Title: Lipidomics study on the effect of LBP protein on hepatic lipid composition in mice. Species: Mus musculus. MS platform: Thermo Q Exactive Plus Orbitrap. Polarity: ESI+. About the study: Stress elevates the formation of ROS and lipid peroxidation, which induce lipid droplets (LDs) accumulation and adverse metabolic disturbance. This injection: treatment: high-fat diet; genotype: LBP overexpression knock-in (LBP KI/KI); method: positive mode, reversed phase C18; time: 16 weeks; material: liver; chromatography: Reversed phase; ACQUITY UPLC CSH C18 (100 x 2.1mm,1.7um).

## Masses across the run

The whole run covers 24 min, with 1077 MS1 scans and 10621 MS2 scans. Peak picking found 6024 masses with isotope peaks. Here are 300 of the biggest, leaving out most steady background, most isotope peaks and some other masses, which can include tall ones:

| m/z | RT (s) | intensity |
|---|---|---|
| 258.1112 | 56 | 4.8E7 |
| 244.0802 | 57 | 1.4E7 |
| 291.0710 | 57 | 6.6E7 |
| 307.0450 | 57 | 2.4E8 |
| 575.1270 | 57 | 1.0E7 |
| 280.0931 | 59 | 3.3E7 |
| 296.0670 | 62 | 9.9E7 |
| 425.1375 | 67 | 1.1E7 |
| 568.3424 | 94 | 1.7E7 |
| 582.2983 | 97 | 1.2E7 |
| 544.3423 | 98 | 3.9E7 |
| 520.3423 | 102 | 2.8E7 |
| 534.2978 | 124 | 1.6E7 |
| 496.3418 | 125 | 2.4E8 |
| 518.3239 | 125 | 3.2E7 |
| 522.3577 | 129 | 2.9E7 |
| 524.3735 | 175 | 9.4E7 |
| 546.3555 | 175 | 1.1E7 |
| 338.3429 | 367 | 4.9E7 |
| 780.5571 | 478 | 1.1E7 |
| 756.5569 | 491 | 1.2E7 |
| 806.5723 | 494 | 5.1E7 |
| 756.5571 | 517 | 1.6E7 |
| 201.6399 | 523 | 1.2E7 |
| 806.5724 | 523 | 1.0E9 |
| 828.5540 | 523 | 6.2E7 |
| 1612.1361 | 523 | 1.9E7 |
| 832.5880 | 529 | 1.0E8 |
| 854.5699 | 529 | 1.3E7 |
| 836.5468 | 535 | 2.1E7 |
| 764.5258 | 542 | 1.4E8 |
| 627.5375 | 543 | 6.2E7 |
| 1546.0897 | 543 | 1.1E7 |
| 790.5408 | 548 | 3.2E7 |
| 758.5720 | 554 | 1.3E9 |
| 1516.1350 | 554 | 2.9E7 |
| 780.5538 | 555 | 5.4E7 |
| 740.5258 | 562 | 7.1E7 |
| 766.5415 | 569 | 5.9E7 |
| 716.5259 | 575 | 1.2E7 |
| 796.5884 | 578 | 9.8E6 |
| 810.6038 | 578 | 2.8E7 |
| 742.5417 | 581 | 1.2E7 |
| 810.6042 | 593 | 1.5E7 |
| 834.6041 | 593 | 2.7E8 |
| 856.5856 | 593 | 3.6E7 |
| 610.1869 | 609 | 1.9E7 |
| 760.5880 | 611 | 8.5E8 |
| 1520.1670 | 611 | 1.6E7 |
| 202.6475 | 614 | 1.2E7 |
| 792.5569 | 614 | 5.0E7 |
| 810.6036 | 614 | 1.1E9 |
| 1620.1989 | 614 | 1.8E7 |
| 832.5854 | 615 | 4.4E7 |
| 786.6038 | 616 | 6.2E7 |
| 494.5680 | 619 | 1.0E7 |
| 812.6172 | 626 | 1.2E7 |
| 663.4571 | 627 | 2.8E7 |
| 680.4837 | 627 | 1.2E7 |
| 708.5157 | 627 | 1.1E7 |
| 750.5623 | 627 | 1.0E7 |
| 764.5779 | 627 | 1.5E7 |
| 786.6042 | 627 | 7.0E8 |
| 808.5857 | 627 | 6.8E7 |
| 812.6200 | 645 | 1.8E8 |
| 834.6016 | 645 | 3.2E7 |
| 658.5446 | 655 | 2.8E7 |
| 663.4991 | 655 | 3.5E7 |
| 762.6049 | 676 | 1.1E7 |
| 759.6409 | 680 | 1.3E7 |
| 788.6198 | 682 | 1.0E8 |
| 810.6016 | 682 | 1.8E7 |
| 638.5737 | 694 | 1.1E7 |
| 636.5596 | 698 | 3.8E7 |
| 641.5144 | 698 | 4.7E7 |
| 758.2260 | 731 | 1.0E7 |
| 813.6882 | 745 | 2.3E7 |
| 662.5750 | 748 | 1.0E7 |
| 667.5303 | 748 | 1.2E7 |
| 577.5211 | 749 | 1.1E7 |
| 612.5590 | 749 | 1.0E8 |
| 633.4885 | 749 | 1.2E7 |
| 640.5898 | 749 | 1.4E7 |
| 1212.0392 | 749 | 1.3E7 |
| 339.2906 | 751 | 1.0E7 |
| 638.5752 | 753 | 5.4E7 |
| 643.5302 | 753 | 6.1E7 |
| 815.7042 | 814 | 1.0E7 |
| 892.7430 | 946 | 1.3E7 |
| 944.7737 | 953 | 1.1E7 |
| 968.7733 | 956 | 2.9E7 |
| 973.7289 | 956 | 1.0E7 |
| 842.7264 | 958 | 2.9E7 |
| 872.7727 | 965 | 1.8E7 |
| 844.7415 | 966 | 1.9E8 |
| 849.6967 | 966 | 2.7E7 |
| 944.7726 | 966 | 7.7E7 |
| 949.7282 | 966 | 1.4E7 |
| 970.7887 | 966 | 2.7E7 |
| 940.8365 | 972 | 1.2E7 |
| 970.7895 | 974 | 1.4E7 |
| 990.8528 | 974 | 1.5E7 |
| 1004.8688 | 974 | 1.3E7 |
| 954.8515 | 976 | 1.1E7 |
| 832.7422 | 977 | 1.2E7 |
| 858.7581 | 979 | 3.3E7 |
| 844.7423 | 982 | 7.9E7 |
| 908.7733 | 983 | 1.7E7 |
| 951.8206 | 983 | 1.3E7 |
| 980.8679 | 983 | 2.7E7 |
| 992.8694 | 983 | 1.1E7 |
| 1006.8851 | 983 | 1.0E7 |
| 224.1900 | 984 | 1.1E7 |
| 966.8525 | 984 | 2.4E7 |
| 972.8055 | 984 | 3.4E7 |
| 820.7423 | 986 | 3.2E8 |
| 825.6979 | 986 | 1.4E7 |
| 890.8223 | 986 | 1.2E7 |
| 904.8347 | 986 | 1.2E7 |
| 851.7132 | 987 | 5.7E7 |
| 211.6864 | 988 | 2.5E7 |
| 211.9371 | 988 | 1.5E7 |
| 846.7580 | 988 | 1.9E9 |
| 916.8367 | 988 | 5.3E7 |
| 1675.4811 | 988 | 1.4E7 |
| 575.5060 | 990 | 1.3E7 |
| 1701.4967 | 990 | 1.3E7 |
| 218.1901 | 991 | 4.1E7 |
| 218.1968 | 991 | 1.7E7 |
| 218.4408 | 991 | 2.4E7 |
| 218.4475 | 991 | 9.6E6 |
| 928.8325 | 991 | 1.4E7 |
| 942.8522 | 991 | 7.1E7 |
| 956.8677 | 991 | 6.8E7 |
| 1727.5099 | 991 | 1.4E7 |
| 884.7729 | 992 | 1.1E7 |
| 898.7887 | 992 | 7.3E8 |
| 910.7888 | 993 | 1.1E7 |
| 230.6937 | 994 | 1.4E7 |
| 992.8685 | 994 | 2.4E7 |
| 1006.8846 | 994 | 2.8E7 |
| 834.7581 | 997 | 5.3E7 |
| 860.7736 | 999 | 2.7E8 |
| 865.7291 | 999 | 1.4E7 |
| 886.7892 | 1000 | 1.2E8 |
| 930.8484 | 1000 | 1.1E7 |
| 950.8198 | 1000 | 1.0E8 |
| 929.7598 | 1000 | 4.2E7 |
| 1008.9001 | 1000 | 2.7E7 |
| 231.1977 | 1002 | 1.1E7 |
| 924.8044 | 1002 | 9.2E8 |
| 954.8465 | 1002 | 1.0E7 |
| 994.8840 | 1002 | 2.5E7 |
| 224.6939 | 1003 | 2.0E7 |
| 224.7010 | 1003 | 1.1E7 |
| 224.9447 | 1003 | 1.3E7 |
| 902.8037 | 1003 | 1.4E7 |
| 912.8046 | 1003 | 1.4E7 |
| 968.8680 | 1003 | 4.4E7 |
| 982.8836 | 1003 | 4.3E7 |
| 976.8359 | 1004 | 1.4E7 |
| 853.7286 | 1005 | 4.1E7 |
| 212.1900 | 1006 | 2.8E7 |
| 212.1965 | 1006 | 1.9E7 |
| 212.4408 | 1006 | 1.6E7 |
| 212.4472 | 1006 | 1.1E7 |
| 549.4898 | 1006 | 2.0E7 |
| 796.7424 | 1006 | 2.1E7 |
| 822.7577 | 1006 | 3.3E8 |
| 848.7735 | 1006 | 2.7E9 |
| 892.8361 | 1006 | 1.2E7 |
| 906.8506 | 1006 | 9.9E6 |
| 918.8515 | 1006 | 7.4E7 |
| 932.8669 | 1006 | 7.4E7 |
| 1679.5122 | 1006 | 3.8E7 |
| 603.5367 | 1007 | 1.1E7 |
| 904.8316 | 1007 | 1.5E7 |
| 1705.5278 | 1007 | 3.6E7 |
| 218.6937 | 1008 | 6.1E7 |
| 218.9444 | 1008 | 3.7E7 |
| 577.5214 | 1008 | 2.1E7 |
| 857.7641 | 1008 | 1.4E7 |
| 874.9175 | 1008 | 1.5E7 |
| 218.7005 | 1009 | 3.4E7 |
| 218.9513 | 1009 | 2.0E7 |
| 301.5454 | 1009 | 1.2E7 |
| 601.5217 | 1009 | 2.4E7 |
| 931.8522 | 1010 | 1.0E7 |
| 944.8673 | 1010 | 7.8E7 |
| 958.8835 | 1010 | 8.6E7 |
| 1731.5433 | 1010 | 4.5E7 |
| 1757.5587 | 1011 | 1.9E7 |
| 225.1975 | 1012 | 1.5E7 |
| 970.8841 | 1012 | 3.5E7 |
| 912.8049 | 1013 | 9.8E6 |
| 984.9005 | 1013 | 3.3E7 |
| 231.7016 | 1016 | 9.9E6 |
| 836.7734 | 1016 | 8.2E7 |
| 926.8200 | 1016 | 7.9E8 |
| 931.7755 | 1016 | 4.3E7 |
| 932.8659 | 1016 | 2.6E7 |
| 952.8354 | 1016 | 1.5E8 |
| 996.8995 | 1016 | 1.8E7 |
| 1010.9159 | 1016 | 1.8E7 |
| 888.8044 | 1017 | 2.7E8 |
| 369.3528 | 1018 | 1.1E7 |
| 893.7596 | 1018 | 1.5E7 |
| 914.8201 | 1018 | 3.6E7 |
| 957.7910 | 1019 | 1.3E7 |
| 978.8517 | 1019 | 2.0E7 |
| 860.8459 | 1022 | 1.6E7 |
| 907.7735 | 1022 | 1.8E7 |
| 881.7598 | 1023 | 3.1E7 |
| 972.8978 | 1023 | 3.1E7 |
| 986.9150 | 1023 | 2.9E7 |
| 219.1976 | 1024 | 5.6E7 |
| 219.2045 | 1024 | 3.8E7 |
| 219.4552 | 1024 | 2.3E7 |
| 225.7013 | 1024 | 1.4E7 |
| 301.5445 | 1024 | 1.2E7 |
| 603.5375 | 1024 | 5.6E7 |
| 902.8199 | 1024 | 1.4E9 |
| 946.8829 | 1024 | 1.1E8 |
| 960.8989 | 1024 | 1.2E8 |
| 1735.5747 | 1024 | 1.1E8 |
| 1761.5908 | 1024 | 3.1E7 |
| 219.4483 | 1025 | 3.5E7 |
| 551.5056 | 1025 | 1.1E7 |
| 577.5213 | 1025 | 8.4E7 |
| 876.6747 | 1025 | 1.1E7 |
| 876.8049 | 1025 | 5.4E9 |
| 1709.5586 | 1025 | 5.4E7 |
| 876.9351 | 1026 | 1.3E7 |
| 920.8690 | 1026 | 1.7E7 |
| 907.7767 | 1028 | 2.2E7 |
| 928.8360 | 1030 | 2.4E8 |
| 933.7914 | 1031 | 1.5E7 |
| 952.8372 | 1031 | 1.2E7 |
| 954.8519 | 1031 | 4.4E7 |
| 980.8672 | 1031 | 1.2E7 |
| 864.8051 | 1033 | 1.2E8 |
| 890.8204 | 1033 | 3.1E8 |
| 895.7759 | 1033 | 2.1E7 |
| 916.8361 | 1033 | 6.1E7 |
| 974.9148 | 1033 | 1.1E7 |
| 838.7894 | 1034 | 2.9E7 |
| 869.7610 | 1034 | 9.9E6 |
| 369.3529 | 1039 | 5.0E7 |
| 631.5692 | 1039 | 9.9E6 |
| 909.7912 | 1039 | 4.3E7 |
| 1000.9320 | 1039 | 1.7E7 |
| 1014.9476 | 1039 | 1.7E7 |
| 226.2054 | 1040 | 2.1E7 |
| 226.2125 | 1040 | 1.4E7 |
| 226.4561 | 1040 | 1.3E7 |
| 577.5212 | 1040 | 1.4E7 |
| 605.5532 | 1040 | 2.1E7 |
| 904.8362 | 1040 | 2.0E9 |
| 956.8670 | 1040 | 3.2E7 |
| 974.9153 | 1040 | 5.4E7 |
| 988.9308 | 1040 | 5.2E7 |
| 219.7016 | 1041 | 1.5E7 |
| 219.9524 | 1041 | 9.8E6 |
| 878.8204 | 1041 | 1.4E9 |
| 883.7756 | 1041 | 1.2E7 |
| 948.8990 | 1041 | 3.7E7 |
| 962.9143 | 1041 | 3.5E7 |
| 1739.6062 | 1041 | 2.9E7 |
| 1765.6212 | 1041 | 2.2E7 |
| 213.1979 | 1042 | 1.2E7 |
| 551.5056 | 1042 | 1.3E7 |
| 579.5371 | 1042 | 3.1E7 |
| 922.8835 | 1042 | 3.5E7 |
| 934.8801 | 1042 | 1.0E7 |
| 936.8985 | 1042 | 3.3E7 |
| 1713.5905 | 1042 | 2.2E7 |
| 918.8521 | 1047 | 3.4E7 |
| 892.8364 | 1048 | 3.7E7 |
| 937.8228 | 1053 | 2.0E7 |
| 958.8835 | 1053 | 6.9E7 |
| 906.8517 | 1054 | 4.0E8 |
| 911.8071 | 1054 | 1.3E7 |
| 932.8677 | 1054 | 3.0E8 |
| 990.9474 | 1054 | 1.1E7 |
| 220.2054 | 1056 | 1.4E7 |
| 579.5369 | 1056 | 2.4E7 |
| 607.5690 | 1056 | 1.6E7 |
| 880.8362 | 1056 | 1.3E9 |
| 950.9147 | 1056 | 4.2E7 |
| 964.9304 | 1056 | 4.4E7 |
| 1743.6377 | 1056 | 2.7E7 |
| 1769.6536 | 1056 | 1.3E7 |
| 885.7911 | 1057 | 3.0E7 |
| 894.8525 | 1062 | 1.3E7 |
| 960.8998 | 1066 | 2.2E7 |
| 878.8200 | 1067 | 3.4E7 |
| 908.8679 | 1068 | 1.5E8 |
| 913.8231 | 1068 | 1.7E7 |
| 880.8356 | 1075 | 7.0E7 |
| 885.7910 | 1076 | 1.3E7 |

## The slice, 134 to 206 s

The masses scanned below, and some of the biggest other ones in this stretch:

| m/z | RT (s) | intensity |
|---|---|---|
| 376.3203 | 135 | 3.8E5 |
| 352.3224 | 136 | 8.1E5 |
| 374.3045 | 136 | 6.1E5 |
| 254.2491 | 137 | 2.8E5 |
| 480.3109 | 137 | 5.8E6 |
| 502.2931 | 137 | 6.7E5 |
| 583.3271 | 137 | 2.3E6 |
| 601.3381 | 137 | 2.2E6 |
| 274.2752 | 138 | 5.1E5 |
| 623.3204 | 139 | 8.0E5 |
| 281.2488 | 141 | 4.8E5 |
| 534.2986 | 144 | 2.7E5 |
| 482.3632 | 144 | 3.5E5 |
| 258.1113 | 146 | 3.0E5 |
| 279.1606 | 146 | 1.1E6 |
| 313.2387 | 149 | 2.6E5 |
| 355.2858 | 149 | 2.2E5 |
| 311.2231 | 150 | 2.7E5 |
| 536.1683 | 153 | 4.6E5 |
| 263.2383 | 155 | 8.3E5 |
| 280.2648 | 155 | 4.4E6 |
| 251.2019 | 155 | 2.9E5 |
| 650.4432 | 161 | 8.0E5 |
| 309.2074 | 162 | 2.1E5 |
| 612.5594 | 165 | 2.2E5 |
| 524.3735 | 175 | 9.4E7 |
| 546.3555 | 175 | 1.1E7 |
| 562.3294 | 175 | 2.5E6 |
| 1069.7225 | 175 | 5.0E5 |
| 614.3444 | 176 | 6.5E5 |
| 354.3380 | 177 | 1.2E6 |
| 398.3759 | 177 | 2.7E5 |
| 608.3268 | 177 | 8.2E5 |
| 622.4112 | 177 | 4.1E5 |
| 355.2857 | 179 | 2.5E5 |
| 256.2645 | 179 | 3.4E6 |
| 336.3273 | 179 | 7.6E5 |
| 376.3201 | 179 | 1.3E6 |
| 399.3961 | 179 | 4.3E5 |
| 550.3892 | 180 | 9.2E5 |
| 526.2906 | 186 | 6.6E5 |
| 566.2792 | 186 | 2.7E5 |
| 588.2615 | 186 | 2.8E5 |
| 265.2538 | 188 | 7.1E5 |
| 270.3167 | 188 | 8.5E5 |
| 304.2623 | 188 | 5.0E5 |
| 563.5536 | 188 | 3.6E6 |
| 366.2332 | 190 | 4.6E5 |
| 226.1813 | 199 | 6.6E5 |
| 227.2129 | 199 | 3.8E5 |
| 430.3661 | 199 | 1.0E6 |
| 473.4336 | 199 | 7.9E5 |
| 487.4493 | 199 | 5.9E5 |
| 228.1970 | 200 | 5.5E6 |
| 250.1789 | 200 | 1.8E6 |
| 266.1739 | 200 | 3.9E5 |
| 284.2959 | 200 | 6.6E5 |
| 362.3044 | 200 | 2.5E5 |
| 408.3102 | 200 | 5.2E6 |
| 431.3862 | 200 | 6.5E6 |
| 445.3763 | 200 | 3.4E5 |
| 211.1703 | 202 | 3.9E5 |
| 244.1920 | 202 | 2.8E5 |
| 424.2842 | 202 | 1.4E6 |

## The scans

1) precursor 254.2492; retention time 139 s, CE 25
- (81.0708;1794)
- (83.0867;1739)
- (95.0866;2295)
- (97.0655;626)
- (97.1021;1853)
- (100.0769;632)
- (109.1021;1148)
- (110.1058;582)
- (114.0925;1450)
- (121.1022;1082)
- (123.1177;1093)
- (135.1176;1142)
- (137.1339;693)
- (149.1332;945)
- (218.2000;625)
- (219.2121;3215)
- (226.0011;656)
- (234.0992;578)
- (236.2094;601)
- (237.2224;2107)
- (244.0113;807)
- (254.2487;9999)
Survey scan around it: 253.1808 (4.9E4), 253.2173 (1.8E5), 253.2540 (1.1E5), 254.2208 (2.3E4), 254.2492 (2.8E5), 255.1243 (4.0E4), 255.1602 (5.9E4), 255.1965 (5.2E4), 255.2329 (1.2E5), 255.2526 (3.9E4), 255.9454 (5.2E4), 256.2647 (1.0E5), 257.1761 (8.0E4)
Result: Tentatively the lipid FA 16:1 amide (C16H31NO, [M+H]+). (p = 0.52).
Peak assignments:
81.0708 C6H9+ (C10H23NO lost)
83.0867 C6H11+ (C10H21NO lost)
95.0866 C7H11+ (C9H21NO lost)
97.0655 C6H9O+ (C10H23N lost)
97.1021 C7H13+ (C9H19NO lost)
100.0769 C5H10NO+ (C11H22 lost)
109.1021 C8H13+ (C8H19NO lost)
114.0925 C6H12NO+ (C10H20 lost)
123.1177 C9H15+ (C7H17NO lost)
135.1176 C10H15+
137.1339 C10H17+ (C6H15NO lost)
219.2121 C16H27+ (H2O + NH3 lost)
237.2224 C16H29O+ (NH3 lost)
254.2487 precursor

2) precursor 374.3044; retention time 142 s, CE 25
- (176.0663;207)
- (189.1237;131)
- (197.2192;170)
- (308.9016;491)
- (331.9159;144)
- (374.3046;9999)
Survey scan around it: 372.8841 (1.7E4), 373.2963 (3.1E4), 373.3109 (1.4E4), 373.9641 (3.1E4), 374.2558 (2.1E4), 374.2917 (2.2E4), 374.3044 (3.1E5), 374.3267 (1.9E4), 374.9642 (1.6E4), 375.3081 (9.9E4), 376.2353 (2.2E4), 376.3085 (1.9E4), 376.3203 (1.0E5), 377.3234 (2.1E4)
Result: Composition C22H41NNaO2+; not identified further. Another ion of the same compound would help confirm this.

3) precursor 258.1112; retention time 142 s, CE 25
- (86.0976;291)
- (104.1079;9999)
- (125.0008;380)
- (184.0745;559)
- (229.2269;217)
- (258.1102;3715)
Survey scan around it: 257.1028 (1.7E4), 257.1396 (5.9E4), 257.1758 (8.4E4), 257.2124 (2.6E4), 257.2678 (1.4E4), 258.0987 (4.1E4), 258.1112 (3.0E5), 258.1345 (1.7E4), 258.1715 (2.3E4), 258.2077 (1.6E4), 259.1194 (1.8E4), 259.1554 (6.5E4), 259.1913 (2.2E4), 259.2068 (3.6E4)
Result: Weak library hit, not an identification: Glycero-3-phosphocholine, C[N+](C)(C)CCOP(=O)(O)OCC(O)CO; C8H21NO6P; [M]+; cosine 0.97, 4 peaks. Ranked ion formulas (unconfirmed): C8H21NO6P+, score 0.64. If C8H21NO6P+: fragment formulas: 184.0745 C5H15NO4P+, 104.1079 C5H14NO+.

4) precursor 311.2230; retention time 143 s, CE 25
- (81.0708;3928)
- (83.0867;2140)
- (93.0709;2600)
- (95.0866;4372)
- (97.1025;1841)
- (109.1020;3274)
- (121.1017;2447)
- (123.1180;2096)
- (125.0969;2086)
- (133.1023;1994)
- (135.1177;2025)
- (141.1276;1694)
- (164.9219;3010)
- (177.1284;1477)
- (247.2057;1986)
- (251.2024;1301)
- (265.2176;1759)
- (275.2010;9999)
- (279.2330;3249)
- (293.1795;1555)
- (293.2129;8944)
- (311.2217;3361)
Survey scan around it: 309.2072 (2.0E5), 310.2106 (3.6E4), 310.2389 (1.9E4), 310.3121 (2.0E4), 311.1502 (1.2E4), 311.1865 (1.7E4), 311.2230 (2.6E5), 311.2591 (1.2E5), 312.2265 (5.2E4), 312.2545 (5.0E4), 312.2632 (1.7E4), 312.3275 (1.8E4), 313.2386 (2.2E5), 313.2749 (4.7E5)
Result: Composition C18H31O4+; not identified further. (p = 1.00).
Peak assignments:
81.0708 C6H9+
83.0867 C6H11+
93.0709 C7H9+
95.0866 C7H11+
97.1025 C7H13+
109.1020 C8H13+
123.1180 C9H15+ (C9H16O4 lost)
125.0969 C8H13O+ (C10H18O3 lost)
133.1023 C10H13+ (C8H18O4 lost)
135.1177 C10H15+ (C8H16O4 lost)
141.1276 C9H17O+ (C9H14O3 lost)
177.1284 C12H17O+ (C6H14O3 lost)
251.2024 C16H27O2+ (C2H4O2 lost)
265.2176 C17H29O2+ (CH2O2 lost)
293.2129 C18H29O3+ (H2O lost)
311.2217 precursor

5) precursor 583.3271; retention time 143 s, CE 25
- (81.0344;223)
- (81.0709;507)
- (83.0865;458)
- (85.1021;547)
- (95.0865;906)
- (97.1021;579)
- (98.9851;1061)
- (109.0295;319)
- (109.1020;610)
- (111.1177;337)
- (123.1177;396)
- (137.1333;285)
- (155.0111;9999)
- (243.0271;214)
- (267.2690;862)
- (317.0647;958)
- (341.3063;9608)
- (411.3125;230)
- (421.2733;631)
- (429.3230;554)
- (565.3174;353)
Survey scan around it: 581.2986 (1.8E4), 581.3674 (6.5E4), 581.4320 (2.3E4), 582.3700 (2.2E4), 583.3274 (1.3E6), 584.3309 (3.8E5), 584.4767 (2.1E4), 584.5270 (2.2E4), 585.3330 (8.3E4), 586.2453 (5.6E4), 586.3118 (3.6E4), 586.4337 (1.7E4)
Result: Probably LPI 18:0, C27H53O12P, as [M+H-H2O]+. (p = 0.80).
Peak assignments:
81.0709 C6H9+
83.0865 C6H11+
85.1021 C6H13+
95.0865 C7H11+
97.1021 C7H13+
98.9851 H4O4P+
109.1020 C8H13+
155.0111 C3H8O5P+
317.0647 C9H18O10P+
421.2733 C21H42O6P+ (C6H10O5 lost)
429.3230 C24H45O6+ (C3H7O5P lost)

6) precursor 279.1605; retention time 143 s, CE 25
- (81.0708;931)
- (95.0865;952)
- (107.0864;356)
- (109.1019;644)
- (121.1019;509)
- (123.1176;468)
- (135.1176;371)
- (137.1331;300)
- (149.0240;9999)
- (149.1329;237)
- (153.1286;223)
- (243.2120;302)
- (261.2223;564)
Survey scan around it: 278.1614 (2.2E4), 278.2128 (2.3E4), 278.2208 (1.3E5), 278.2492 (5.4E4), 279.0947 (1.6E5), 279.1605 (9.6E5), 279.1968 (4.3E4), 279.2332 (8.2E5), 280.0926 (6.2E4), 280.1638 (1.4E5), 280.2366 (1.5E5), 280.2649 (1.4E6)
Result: Likely formula C16H22O4 ([M+H]+, ion C16H23O4+). (p = 0.95) Likely class: Benzene and substituted derivatives. The spectrum may be mixed.
Peak assignments:
81.0708 C6H9+ (C10H14O4 lost)
95.0865 C7H11+ (C9H12O4 lost)
109.1019 C8H13+ (C8H10O4 lost)
123.1176 C9H15+ (C7H8O4 lost)
149.0240 C8H5O3+ (C8H18O lost)

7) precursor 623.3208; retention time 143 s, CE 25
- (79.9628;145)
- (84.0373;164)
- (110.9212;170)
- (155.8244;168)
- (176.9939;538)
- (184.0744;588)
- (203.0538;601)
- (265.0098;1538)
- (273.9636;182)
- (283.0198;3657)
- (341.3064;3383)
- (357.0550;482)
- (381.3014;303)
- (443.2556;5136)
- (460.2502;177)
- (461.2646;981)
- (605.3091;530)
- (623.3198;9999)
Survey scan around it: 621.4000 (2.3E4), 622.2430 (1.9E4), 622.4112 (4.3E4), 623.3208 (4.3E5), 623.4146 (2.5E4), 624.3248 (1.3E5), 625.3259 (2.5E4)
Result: Probably LPI 18:0, C27H53O12P, as [M+Na]+. (p = 0.74).
Peak assignments:
176.9939 C3H7NaO5P+
203.0538 C6H12NaO6+
265.0098 C6H11NaO8P+
381.3014 C21H42NaO4+
443.2556 C21H41NaO6P+ (C6H12O6 lost)
605.3091 C27H51NaO11P+ (H2O lost)
623.3198 precursor

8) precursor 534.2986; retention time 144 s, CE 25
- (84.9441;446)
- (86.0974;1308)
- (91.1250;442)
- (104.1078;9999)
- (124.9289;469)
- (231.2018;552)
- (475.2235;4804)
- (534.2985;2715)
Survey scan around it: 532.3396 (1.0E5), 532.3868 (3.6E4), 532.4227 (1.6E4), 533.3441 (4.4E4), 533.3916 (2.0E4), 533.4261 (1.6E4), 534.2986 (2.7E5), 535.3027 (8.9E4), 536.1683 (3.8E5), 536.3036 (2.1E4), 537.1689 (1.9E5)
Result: Probably LPC 16:0, C24H50NO7P, as [M+K]+. Another ion of the same compound would help confirm this. (p = 0.71).
Peak assignments:
86.0974 C5H12N+
104.1078 C5H14NO+
534.2985 precursor

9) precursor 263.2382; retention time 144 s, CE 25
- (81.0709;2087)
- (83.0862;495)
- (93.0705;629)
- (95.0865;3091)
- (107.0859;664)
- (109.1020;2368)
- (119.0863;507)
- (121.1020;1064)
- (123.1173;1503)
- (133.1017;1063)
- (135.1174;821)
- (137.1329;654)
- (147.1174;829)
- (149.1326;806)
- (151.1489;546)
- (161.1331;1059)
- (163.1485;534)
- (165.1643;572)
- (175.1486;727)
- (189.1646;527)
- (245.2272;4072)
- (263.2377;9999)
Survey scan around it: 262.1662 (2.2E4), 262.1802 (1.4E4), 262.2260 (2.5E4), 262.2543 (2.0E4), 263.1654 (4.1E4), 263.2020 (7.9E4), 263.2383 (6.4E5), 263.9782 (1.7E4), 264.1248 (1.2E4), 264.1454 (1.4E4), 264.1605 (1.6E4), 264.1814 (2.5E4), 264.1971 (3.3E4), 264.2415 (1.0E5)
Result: Composition C18H31O+; not identified further. (p = 1.00). Likely class: Fatty Acyls.
Peak assignments:
81.0709 C6H9+ (C12H22O lost)
83.0862 C6H11+ (C12H20O lost)
93.0705 C7H9+ (C11H22O lost)
95.0865 C7H11+ (C11H20O lost)
107.0859 C8H11+ (C10H20O lost)
109.1020 C8H13+ (C10H18O lost)
119.0863 C9H11+ (C9H20O lost)
123.1173 C9H15+ (C9H16O lost)
133.1017 C10H13+ (C8H18O lost)
135.1174 C10H15+ (C8H16O lost)
137.1329 C10H17+ (C8H14O lost)
147.1174 C11H15+ (C7H16O lost)
151.1489 C11H19+ (C7H12O lost)
161.1331 C12H17+ (C6H14O lost)
165.1643 C12H21+ (C6H10O lost)
189.1646 C14H21+ (C4H10O lost)
263.2377 precursor

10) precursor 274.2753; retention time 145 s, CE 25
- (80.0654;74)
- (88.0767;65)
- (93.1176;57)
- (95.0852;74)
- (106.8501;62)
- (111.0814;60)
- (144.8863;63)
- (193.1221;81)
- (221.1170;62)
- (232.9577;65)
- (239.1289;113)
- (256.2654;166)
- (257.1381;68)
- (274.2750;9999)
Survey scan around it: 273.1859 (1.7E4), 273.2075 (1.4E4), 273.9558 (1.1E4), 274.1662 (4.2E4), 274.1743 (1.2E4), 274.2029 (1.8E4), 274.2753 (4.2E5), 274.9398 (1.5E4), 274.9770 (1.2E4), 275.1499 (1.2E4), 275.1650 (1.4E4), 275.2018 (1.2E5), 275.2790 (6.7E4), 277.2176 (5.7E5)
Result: Composition C16H36NO2+; not identified further.

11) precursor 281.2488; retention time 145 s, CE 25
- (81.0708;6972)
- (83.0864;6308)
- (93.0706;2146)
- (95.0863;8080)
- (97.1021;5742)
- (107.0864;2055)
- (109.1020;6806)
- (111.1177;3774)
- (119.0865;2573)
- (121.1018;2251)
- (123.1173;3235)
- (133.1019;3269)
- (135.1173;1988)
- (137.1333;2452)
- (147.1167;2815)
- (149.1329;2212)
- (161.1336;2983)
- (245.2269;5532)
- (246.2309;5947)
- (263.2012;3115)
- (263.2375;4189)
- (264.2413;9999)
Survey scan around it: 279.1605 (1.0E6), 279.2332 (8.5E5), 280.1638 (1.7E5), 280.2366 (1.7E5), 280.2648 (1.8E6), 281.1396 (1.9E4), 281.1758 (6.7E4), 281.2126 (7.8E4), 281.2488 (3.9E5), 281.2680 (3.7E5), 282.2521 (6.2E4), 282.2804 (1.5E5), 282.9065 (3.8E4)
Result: Composition C18H33O2+; not identified further. (p = 0.99) The spectrum may be mixed.
Peak assignments:
81.0708 C6H9+
83.0864 C6H11+ (C12H22O2 lost)
93.0706 C7H9+ (C11H24O2 lost)
95.0863 C7H11+ (C11H22O2 lost)
97.1021 C7H13+ (C11H20O2 lost)
107.0864 C8H11+ (C10H22O2 lost)
109.1020 C8H13+ (C10H20O2 lost)
111.1177 C8H15+ (C10H18O2 lost)
119.0865 C9H11+
123.1173 C9H15+ (C9H18O2 lost)
133.1019 C10H13+
135.1173 C10H15+ (C8H18O2 lost)
137.1333 C10H17+ (C8H16O2 lost)
149.1329 C11H17+ (C7H16O2 lost)

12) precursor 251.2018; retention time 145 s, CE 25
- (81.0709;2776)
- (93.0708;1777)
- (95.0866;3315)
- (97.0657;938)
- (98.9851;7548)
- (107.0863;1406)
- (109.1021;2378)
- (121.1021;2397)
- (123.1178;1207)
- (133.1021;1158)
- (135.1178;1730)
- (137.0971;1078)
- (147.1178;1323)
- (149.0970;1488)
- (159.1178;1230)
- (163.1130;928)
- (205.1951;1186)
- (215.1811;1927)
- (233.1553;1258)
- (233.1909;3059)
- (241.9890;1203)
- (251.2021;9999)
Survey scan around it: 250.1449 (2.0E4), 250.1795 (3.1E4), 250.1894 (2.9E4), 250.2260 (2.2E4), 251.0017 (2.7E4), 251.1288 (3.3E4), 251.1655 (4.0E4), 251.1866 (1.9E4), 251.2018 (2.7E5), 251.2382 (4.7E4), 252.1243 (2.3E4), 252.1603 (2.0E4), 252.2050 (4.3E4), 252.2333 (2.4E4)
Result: Composition C16H27O2+; not identified further. (p = 1.00).
Peak assignments:
81.0709 C6H9+ (C10H18O2 lost)
93.0708 C7H9+ (C9H18O2 lost)
95.0866 C7H11+ (C9H16O2 lost)
97.0657 C6H9O+ (C10H18O lost)
107.0863 C8H11+ (C8H16O2 lost)
109.1021 C8H13+ (C8H14O2 lost)
123.1178 C9H15+ (C7H12O2 lost)
133.1021 C10H13+ (C6H14O2 lost)
135.1178 C10H15+ (C6H12O2 lost)
137.0971 C9H13O+ (C7H14O lost)
147.1178 C11H15+ (C5H12O2 lost)
149.0970 C10H13O+ (C6H14O lost)
163.1130 C11H15O+ (C5H12O lost)
215.1811 C16H23+ (2 H2O lost)
251.2021 precursor

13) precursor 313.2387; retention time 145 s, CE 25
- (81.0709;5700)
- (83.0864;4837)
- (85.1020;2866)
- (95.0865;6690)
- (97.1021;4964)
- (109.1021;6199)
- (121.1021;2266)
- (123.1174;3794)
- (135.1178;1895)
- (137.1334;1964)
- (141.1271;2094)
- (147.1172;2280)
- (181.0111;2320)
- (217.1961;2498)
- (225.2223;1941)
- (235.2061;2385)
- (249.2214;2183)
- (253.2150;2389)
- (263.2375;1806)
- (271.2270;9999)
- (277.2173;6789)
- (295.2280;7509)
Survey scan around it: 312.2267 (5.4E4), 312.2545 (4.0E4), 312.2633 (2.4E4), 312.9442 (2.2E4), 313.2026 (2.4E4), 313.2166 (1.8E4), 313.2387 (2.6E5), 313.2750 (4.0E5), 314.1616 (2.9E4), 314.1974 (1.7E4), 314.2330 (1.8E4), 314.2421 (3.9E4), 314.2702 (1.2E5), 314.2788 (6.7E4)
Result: Composition C18H33O4+; not identified further. (p = 0.99) The spectrum may be mixed.
Peak assignments:
81.0709 C6H9+
83.0864 C6H11+
85.1020 C6H13+
95.0865 C7H11+
97.1021 C7H13+
109.1021 C8H13+
123.1174 C9H15+ (C9H18O4 lost)
135.1178 C10H15+ (C8H18O4 lost)
137.1334 C10H17+ (C8H16O4 lost)
147.1172 C11H15+
217.1961 C16H25+
225.2223 C15H29O+ (C3H4O3 lost)

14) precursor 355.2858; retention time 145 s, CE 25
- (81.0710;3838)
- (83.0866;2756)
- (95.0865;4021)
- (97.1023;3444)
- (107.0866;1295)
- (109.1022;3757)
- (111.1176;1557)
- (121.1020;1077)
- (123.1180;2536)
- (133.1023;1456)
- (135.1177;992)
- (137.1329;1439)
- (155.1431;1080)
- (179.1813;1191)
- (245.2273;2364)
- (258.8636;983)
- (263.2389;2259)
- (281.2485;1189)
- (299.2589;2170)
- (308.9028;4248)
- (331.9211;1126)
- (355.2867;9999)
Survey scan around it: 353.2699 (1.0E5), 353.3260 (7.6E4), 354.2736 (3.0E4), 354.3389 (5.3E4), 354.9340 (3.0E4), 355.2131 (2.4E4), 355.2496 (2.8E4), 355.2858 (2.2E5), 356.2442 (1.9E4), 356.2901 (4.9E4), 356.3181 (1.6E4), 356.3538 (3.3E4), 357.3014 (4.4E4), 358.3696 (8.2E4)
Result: Composition C21H39O4+; not identified further. (p = 0.99).
Peak assignments:
81.0710 C6H9+
83.0866 C6H11+
95.0865 C7H11+
97.1023 C7H13+
107.0866 C8H11+
109.1022 C8H13+
111.1176 C8H15+
123.1180 C9H15+
133.1023 C10H13+
135.1177 C10H15+
137.1329 C10H17+
179.1813 C13H23+ (C8H16O4 lost)
263.2389 C18H31O+ (C3H8O3 lost)
355.2867 precursor

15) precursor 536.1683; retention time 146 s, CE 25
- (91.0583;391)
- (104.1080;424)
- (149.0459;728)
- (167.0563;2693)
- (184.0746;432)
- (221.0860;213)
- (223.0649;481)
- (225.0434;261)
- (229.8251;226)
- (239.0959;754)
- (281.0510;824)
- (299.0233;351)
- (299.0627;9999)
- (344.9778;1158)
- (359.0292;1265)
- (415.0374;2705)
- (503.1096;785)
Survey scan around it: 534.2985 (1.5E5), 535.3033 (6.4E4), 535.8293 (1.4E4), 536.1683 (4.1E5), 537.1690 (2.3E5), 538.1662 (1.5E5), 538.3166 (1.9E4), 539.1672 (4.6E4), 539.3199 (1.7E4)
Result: Reads as siloxane background ion. (p = 0.95)

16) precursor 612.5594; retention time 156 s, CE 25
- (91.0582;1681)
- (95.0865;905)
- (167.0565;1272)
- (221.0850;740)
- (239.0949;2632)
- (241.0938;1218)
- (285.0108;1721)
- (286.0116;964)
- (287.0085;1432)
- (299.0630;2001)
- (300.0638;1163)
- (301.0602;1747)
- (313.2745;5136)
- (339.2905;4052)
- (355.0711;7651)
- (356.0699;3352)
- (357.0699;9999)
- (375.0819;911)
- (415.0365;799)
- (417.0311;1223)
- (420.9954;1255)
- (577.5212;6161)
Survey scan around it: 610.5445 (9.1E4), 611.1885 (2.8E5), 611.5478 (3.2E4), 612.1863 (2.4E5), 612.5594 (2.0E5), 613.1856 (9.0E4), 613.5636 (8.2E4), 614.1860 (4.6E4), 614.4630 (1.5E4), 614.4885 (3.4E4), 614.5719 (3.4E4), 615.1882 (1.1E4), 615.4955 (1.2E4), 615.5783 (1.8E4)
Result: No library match. No formula scored well. Low-mass fragments fit 95.0865 C7H11+. The spectrum may be mixed.

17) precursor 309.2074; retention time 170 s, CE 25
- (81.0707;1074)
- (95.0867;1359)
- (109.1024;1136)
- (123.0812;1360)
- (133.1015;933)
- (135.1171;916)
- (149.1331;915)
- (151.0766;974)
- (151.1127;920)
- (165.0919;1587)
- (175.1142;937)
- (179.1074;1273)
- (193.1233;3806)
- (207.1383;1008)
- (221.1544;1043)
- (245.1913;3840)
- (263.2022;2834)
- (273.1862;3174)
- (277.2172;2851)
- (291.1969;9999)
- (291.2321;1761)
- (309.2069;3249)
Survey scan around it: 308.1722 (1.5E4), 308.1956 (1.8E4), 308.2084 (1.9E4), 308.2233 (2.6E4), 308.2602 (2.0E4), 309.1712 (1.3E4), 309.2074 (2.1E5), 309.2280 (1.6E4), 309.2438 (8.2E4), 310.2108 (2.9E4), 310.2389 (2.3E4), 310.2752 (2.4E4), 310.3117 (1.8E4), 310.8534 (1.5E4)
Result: Composition C18H29O4+; not identified further. (p = 0.98).
Peak assignments:
81.0707 C6H9+
95.0867 C7H11+
109.1024 C8H13+
123.0812 C8H11O+ (C10H18O3 lost)
133.1015 C10H13+ (C8H16O4 lost)
135.1171 C10H15+ (C8H14O4 lost)
149.1331 C11H17+ (C7H12O4 lost)
151.0766 C9H11O2+ (C9H18O2 lost)
151.1127 C10H15O+ (C8H14O3 lost)
165.0919 C10H13O2+ (C8H16O2 lost)
179.1074 C11H15O2+ (C7H14O2 lost)
193.1233 C12H17O2+ (C6H12O2 lost)
245.1913 C17H25O+ (CH2O2 + H2O lost)
263.2022 C17H27O2+ (CH2O2 lost)
273.1862 C18H25O2+ (2 H2O lost)
291.1969 C18H27O3+ (H2O lost)
309.2069 precursor

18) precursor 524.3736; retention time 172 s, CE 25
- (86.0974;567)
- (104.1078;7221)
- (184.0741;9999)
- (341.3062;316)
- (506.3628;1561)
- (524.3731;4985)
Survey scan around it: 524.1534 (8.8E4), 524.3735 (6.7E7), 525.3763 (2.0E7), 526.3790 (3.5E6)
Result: Level 3: LPC 18:0 | C26H54NO7P | [M+H]+.
Peak assignments:
86.0974 C5H12N+
104.1078 C5H14NO+
184.0741 C5H15NO4P+
506.3628 C26H53NO6P+ (H2O lost)
524.3731 precursor

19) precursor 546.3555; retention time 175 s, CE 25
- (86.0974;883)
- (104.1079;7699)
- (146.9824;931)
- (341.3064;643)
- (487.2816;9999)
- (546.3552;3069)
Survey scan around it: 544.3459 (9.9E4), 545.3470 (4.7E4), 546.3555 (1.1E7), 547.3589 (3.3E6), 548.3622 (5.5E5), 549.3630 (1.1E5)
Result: Appears at about the same time as scan 18, and together they fit one molecule, C26H54NO7P, as [M+H]+ there and [M+Na]+ here. C26H54NO7P, seen as [M+Na]+: LPC 18:0. The spectrum gives chain length, not branching or attachment site.
Peak assignments:
104.1079 C5H14NO+
146.9824 C2H5NaO4P+
546.3552 precursor

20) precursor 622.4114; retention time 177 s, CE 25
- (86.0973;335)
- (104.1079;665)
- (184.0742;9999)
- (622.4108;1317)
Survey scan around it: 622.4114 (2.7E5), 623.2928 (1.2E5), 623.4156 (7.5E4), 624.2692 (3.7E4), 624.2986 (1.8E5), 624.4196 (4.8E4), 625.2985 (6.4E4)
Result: Likely formula C31H61NO9P ([M]+, ion C31H61NO9P+). (p = 0.94).
Peak assignments:
104.1079 C5H14NO+
184.0742 C5H15NO4P+
622.4108 precursor

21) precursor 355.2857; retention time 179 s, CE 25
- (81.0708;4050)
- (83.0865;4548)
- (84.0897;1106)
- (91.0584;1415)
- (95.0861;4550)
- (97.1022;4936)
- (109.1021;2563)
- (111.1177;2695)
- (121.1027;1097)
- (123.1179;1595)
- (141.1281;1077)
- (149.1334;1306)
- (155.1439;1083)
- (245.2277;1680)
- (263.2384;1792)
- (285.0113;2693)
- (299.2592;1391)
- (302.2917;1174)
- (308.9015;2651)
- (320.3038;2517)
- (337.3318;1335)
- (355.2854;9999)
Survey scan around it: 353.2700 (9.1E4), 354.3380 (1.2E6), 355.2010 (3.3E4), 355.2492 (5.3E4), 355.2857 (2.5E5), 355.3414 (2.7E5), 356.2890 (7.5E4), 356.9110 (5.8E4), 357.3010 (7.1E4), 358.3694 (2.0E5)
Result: Composition C21H39O4+; not identified further. (p = 0.99).
Peak assignments:
81.0708 C6H9+
83.0865 C6H11+
95.0861 C7H11+
97.1022 C7H13+
109.1021 C8H13+
111.1177 C8H15+
123.1179 C9H15+
141.1281 C9H17O+
149.1334 C11H17+
155.1439 C10H19O+
245.2277 C18H29+
263.2384 C18H31O+ (C3H8O3 lost)
355.2854 precursor

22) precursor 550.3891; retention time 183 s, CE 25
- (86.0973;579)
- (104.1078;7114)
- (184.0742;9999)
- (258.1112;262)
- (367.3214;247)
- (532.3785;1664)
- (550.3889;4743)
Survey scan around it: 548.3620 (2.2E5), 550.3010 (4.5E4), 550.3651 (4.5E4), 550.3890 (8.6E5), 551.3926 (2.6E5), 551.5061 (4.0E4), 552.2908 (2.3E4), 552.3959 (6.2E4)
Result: Lipid: LPC 20:1 (C28H56NO7P, [M+H]+). The chain is known only by its carbons and double bonds.
Peak assignments:
86.0973 C5H12N+
104.1078 C5H14NO+
184.0742 C5H15NO4P+
532.3785 C28H55NO6P+ (H2O lost)
550.3889 precursor

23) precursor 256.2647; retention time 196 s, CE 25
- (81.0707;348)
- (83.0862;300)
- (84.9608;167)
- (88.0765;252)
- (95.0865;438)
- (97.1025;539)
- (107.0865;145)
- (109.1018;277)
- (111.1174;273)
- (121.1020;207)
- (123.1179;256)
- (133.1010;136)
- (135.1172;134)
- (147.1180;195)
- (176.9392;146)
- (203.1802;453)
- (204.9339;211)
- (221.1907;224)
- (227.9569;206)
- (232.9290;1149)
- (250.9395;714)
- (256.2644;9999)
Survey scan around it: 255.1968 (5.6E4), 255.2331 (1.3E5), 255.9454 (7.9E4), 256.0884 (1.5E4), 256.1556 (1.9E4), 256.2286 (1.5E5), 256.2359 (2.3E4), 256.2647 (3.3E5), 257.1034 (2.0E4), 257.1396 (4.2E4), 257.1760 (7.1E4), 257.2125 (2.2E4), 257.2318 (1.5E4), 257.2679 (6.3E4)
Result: Best ion formula, uncertain: C16H34NO+.

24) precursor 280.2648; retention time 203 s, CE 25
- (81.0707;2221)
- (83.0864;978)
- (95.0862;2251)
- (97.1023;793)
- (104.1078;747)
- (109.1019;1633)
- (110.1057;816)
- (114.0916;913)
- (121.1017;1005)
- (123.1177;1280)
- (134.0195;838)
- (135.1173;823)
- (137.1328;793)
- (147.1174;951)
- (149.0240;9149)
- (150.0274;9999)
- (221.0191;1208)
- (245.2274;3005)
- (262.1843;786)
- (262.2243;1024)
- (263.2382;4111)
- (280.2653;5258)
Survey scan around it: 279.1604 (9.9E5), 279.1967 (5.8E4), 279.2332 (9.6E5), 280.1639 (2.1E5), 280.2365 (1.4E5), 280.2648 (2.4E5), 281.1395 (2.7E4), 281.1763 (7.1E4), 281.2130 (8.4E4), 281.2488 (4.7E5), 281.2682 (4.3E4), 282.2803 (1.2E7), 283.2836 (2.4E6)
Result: Composition C18H34NO+; not identified further. The spectrum may be mixed.

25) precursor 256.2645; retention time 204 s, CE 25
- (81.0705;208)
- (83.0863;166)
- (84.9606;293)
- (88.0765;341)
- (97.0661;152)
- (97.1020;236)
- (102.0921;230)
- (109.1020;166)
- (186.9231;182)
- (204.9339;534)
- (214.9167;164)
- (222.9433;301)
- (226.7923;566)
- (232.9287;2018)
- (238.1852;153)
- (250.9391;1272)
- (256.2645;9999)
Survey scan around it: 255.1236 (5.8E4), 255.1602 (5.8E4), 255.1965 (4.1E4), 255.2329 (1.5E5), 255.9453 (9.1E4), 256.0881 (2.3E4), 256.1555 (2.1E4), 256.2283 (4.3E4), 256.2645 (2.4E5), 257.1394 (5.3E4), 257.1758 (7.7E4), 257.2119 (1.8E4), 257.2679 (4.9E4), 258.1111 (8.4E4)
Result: Composition C16H34NO+; not identified further. This scan alone may not settle the call.

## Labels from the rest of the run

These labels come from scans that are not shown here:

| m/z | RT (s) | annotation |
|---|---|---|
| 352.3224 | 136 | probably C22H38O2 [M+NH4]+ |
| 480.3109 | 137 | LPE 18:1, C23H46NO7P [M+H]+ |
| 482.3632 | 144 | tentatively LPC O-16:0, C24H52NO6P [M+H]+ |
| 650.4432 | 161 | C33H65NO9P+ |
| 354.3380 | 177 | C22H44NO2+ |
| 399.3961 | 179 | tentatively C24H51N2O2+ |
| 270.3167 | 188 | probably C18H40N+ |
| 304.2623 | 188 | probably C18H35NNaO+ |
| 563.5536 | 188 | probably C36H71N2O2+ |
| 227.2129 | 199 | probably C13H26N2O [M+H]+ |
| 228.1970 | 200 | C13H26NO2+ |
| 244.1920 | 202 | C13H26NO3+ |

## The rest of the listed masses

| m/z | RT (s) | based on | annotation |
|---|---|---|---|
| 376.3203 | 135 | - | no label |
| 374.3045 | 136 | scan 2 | probably C22H41NNaO2+ |
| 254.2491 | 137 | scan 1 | tentatively FA 16:1 amide, C16H31NO [M+H]+, usually a lab contaminant |
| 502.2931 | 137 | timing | probably [M+Na]+ of the molecule that gives 480.3109 (LPE 18:1) |
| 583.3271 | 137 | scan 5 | likely LPI 18:0, C27H53O12P [M+H-H2O]+ |
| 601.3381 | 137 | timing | probably [M+H]+ of the molecule that gives 623.3204 (likely LPI 18:0) |
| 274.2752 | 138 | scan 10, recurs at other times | probably C16H36NO2+ (perhaps background, or a peak's tail) |
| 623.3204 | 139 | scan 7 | likely LPI 18:0, C27H53O12P [M+Na]+ |
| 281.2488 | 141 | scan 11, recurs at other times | C18H33O2+ (the spectrum may be mixed) (perhaps background, or a peak's tail) |
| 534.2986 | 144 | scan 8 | likely LPC 16:0, C24H50NO7P [M+K]+ |
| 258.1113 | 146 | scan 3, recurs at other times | no label (perhaps background, or a peak's tail) |
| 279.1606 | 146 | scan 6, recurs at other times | probably C16H22O4 [M+H]+ (the spectrum may be mixed) (perhaps background, or a peak's tail) |
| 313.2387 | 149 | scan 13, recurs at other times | C18H33O4+ (the spectrum may be mixed) (perhaps background, or a peak's tail) |
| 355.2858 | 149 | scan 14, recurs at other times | C21H39O4+ (perhaps background, or a peak's tail) |
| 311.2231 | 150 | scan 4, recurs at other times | C18H31O4+ (perhaps background, or a peak's tail) |
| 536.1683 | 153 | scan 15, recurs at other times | probably a siloxane background ion (perhaps background, or a peak's tail) |
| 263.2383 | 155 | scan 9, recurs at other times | C18H31O+ (perhaps background, or a peak's tail) |
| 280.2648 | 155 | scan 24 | probably C18H34NO+ (the spectrum may be mixed) |
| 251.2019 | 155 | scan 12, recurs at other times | C16H27O2+ (perhaps background, or a peak's tail) |
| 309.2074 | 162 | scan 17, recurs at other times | C18H29O4+ (perhaps background, or a peak's tail) |
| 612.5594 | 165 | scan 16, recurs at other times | no label (perhaps background, or a peak's tail) |
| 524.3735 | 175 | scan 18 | LPC 18:0, C26H54NO7P [M+H]+ |
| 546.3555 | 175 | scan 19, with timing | probably [M+Na]+ of the molecule that gives 524.3735 (LPC 18:0) |
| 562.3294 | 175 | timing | probably [M+K]+ of the molecule that gives 524.3735 (LPC 18:0) |
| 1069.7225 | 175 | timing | probably [2M+Na]+ of the molecule that gives 524.3735 (LPC 18:0) |
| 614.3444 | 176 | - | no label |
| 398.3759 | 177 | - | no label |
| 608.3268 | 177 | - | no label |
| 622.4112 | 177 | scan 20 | probably C31H61NO9P [M]+ |
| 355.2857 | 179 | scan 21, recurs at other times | C21H39O4+ (perhaps background, or a peak's tail) |
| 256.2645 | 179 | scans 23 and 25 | tentatively C16H34NO+ |
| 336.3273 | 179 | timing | probably [M+H-H2O]+ of the molecule that gives 354.3380 (C22H43NO2) |
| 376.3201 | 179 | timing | probably [M+Na]+ of the molecule that gives 354.3380 (C22H43NO2) |
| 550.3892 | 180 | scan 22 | LPC 20:1, C28H56NO7P [M+H]+ |
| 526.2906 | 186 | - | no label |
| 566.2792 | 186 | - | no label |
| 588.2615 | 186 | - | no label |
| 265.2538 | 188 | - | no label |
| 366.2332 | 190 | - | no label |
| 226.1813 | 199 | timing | probably [M+H-H2O]+ of the molecule that gives 244.1920 (C13H25NO3) |
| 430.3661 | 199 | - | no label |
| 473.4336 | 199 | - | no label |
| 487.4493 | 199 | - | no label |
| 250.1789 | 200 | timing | probably [M+Na]+ of the molecule that gives 228.1970 (C13H25NO2) |
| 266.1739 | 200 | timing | probably [M+Na]+ of the molecule that gives 244.1920 (C13H25NO3) |
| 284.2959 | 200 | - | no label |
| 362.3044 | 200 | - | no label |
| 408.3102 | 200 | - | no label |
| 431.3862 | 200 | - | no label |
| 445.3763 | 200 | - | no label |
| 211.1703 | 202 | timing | probably [M+H-NH3]+ of the molecule that gives 228.1970 (C13H25NO2) |
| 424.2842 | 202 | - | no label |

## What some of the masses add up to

- At 137 s, 2 masses probably come from one molecule, LPE 18:1 (C23H46NO7P): 480.3109 [M+H]+ and 502.2931 [M+Na]+.
- At 139 s, 2 masses probably come from one molecule, likely LPI 18:0 (C27H53O12P): 623.3204 [M+Na]+ and 601.3381 [M+H]+.
- At 175 s, 4 masses probably come from one molecule, LPC 18:0 (C26H54NO7P): 524.3735 [M+H]+, 546.3555 [M+Na]+, 562.3294 [M+K]+ and 1069.7225 [2M+Na]+.
- At 177 s, 3 masses probably come from one molecule, C22H43NO2: 354.3380 [M+H]+, 376.3201 [M+Na]+ and 336.3273 [M+H-H2O]+.
- At 200 s, 3 masses probably come from one molecule, C13H25NO2: 228.1970 [M+H]+, 250.1789 [M+Na]+ and 211.1703 [M+H-NH3]+.
- At 202 s, 3 masses probably come from one molecule, C13H25NO3: 244.1920 [M+H]+, 266.1739 [M+Na]+ and 226.1813 [M+H-H2O]+.